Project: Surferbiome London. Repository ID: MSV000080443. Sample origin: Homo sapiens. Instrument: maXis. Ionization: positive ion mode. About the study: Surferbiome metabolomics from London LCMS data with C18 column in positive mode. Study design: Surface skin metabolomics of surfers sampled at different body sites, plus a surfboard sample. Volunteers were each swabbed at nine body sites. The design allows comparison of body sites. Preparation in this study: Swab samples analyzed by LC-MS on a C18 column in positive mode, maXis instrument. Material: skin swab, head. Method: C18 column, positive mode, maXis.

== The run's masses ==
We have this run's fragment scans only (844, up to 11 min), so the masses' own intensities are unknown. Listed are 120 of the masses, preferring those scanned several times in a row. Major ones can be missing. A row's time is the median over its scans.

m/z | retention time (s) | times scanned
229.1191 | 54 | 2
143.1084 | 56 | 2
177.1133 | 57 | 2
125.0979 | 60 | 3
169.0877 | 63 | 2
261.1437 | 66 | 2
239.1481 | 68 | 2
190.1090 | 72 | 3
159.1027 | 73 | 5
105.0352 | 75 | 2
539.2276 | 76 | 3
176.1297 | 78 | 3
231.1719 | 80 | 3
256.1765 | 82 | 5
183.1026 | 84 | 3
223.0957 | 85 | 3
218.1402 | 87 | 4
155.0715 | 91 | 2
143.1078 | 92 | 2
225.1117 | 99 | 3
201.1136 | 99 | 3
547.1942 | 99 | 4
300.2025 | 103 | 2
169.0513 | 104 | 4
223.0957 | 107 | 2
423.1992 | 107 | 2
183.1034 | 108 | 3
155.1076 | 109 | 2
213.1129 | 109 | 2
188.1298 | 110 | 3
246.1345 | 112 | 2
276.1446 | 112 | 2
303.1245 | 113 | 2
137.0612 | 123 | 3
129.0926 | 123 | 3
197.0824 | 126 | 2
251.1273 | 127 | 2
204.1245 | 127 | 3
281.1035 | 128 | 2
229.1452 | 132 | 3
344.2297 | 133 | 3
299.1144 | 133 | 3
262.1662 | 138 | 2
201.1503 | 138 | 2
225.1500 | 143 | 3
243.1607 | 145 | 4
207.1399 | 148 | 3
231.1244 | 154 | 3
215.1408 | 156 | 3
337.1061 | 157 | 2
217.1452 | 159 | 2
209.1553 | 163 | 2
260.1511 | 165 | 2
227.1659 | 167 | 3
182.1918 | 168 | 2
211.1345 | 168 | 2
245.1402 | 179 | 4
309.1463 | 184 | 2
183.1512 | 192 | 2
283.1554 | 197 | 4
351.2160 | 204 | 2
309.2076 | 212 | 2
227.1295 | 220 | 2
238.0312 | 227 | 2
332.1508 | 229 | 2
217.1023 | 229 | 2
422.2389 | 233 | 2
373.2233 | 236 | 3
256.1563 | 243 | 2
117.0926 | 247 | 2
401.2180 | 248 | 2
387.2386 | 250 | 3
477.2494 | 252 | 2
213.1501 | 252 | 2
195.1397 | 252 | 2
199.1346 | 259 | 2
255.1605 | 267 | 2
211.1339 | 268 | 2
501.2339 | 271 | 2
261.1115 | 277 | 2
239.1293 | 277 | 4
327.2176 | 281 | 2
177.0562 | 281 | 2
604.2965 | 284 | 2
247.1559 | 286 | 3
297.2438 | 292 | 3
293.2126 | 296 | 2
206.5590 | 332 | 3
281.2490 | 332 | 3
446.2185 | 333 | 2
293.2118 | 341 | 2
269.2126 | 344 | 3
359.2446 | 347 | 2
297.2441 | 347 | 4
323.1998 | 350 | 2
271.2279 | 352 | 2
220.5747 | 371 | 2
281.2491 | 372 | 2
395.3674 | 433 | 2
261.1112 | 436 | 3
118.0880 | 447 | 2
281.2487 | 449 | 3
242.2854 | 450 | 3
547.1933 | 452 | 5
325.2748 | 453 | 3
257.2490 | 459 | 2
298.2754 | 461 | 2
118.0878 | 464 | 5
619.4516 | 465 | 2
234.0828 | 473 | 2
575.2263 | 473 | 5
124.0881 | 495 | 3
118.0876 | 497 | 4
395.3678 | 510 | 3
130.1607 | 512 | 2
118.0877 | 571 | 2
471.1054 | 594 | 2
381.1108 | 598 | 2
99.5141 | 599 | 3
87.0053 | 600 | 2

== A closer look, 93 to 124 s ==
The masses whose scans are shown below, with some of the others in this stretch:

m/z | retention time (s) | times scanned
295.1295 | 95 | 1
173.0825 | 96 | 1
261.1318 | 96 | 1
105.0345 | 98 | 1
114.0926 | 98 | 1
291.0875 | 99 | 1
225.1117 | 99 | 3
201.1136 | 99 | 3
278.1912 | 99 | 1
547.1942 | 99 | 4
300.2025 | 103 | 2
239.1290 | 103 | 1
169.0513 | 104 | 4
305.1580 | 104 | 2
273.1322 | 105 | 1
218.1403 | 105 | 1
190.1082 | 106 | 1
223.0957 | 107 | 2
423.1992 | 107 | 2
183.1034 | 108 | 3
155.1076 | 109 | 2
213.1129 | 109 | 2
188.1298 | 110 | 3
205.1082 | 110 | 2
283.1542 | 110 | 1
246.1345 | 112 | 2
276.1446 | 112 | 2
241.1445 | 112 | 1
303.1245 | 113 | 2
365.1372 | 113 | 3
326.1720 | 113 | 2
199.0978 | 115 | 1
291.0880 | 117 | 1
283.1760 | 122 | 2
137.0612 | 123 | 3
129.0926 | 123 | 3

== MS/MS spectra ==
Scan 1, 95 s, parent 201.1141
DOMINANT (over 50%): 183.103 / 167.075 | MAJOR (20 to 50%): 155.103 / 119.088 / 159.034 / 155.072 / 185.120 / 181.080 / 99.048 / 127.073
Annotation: Mass differences fit H2O to 183.103, C2H6O to 155.072.

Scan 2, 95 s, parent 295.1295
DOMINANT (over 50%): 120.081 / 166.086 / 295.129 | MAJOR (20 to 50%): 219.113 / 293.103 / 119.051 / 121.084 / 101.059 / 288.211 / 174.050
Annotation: Tentative composition C14H19N2O5+.

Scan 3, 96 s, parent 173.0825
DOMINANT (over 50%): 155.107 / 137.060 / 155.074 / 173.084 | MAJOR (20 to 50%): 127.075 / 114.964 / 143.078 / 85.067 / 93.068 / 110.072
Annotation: Mass differences fit 2 H2O to 137.060.

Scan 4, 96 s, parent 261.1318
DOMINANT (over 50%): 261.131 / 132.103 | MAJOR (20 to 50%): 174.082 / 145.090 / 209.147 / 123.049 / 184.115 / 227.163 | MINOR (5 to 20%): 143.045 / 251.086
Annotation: Unassigned.

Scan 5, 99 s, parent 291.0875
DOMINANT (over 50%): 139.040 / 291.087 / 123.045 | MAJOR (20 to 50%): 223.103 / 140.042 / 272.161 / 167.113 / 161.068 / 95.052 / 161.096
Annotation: No confident match or formula.

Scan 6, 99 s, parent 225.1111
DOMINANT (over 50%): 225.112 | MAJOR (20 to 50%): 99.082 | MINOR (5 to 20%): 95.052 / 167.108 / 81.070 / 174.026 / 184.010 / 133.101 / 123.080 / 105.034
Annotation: Tentative composition C12H17O4+. The call may need more than this one scan.

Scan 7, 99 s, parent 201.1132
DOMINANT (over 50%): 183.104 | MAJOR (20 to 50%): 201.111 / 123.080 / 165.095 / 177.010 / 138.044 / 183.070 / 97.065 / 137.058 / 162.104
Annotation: Tentative composition C10H17O4+. This scan alone may not settle the call. Some main peaks are unassigned, so the spectrum may be mixed.

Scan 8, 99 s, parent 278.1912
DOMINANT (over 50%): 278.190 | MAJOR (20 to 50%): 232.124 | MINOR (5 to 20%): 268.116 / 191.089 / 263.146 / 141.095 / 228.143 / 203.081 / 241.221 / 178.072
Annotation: Tentative composition C20H24N+. Some main peaks are unassigned, so the spectrum may be mixed.

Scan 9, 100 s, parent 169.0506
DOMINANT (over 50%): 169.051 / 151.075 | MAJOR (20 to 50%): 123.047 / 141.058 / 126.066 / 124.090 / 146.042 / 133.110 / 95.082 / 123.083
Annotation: Unassigned.

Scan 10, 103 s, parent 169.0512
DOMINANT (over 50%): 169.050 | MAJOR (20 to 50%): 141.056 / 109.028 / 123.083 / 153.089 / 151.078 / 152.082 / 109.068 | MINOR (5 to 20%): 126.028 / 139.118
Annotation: Mass differences fit CO to 141.056, C2H4O2 to 109.028. Small ions: 109.028 C6H5O2+.

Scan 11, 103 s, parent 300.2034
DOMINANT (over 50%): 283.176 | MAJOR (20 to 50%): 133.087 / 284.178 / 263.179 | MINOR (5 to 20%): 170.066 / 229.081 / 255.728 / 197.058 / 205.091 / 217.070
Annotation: Mass differences fit NH3 to 283.176.

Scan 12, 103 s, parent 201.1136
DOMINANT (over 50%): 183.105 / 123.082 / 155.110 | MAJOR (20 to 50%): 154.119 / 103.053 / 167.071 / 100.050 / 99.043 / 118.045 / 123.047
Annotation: Tentative composition C10H17O4+. This scan alone may not settle the call. Some main peaks are unassigned, so the spectrum may be mixed.

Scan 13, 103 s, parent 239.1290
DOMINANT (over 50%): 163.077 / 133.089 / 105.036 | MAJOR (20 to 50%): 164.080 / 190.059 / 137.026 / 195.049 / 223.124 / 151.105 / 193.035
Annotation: Tentative composition C13H19O4+. This scan alone may not settle the call. Some main peaks are unassigned, so the spectrum may be mixed.

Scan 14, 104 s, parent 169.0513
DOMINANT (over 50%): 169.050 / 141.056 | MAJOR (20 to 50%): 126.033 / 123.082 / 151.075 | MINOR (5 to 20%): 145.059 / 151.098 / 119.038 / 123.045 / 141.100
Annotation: Mass differences fit CO to 141.056, CH2O2 to 123.045.

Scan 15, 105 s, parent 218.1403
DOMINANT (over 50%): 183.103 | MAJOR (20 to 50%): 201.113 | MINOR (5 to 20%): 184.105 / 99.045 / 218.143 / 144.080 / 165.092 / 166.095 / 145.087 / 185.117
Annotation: Tentative composition C10H20NO4+. This scan alone may not settle the call.

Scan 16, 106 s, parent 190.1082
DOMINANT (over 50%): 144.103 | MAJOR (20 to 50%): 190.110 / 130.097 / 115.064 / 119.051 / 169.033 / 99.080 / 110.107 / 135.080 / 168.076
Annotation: Tentative composition C8H16NO4+. Some main peaks are unassigned, so the spectrum may be mixed.

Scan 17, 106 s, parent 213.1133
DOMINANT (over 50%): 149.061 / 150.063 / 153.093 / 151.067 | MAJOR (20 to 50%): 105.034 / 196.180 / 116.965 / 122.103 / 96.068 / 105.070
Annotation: Small ions: 105.070 C8H9+.

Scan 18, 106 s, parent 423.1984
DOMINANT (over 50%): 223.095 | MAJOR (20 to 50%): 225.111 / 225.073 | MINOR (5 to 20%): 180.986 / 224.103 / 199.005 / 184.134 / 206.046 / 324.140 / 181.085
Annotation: Tentative composition C20H32NaO8+. This scan alone may not settle the call. Confidence 0.79.
Fragment ions: m/z 181.085 C10H13O3+; m/z 223.095 C12H15O4+; m/z 224.103 C12H16O4+•; m/z 225.073 C9H14NaO5+; m/z 225.111 C12H17O4+

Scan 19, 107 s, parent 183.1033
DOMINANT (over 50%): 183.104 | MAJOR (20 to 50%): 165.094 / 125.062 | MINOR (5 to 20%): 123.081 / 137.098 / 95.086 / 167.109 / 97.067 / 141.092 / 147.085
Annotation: Mass differences fit C2H2O to 141.092, CH2O2 to 137.098, C2H4O2 to 123.081. Small ions: 123.081 C8H11O+, 95.086 C7H11+.

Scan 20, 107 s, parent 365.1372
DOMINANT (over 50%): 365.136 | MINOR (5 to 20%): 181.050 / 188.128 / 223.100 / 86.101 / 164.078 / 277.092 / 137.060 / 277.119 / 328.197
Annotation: Tentative composition C20H22NaO5+. Another ion of the same compound would help confirm this.

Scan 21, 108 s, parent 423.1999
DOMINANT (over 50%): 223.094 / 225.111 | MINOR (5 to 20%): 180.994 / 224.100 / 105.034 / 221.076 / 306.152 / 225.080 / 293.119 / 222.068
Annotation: Tentative composition C20H32NaO8+. This scan alone may not settle the call. Confidence 0.80.
Fragment ions: m/z 105.034 C7H5O+; m/z 223.094 C10H16NaO4+; m/z 225.111 C12H17O4+; m/z 293.119 C10H22NaO8+

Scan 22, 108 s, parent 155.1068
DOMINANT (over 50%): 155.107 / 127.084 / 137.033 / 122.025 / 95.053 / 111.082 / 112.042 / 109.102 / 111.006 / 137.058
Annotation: Composition C9H15O2+; not identified further. Some main peaks are unassigned, so the spectrum may be mixed.

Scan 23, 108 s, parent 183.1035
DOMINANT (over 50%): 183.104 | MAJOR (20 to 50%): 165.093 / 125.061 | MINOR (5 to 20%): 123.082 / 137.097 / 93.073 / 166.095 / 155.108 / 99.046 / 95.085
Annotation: Mass differences fit H2O to 165.093, CO to 155.108, CH2O2 to 137.097, C2H4O2 to 123.082.

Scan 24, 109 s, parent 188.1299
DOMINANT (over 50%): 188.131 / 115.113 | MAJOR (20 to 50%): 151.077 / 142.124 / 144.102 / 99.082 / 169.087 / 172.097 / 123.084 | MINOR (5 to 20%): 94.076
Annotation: Mass differences fit CH2O2 to 142.124. Small ions: 172.097 C8H14NO3+, 144.102 C7H14NO2+.

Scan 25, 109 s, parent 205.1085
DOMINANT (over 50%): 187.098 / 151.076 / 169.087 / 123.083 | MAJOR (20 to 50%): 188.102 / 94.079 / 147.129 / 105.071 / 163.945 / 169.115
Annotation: Composition C9H17O5+; not identified further. This scan alone may not settle the call. Some main peaks are unassigned, so the spectrum may be mixed.

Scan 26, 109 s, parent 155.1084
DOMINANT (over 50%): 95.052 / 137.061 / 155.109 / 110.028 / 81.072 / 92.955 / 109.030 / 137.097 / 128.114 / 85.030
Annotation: Mass differences fit H2O to 137.097.

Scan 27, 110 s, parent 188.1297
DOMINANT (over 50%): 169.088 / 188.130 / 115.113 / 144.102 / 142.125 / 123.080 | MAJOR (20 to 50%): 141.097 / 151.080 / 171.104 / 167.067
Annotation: Small ions: 144.102 C7H14NO2+.

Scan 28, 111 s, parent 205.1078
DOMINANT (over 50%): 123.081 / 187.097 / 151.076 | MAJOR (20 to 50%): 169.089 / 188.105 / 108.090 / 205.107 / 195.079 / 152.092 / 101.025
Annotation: Composition C9H17O5+; not identified further. This scan alone may not settle the call. Some main peaks are unassigned, so the spectrum may be mixed.

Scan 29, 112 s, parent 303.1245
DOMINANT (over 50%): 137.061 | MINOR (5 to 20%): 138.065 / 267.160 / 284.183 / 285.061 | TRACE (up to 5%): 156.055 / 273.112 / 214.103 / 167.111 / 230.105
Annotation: Tentative composition C17H19O5+. This scan alone may not settle the call. Some main peaks are unassigned, so the spectrum may be mixed.

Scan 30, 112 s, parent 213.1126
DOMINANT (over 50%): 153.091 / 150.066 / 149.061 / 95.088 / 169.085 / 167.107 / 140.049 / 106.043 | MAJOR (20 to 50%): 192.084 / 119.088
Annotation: Mass differences fit CH2O2 to 167.107, C2H4O2 to 153.091. Small ions: 153.091 C9H13O2+.

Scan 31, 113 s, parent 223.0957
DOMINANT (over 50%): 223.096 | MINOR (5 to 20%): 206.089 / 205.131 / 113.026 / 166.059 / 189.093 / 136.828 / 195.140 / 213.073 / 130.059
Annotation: Unassigned.

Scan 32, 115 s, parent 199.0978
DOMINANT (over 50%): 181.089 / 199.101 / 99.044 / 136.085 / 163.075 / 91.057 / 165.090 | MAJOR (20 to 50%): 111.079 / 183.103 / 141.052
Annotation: Mass differences fit 2 H2O to 163.075. Small ions: 99.044 C5H7O2+.

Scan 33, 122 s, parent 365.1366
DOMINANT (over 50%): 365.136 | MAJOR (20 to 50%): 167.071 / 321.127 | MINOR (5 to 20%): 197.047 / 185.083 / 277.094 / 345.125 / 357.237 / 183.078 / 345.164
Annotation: Tentative composition C20H22NaO5+. Another ion of the same compound would help confirm this.

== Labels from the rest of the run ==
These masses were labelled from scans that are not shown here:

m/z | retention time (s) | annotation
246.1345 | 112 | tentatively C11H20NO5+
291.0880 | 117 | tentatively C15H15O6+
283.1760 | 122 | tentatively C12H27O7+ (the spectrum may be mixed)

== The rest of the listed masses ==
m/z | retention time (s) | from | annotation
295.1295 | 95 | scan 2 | tentatively C14H19N2O5+
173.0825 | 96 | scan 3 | unknown
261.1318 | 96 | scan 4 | unknown
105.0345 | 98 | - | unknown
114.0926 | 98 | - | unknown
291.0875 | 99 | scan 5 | unknown
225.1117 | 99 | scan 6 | tentatively C12H17O4+
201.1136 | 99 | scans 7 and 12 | tentatively C10H17O4+ (the spectrum may be mixed)
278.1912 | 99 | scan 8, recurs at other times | tentatively C20H24N+ (the spectrum may be mixed) (perhaps background, or a peak's tail)
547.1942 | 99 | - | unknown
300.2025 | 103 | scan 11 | unknown
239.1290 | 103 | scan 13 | tentatively C13H19O4+ (the spectrum may be mixed)
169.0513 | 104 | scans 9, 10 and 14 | unknown
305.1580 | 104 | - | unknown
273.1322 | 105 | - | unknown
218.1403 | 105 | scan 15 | tentatively C10H20NO4+
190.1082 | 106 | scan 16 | tentatively C8H16NO4+ (the spectrum may be mixed)
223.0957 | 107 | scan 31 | unknown
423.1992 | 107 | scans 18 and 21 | tentatively C20H32NaO8+
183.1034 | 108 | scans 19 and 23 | unknown
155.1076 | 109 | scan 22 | probably C9H15O2+ (the spectrum may be mixed)
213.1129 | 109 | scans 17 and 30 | unknown
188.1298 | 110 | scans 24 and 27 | unknown
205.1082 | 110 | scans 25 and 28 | probably C9H17O5+ (the spectrum may be mixed)
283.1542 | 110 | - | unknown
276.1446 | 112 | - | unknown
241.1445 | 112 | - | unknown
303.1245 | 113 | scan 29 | tentatively C17H19O5+ (the spectrum may be mixed)
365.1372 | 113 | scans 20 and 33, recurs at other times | tentatively C20H22NaO5+ (perhaps background, or a peak's tail)
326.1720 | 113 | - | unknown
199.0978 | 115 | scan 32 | unknown
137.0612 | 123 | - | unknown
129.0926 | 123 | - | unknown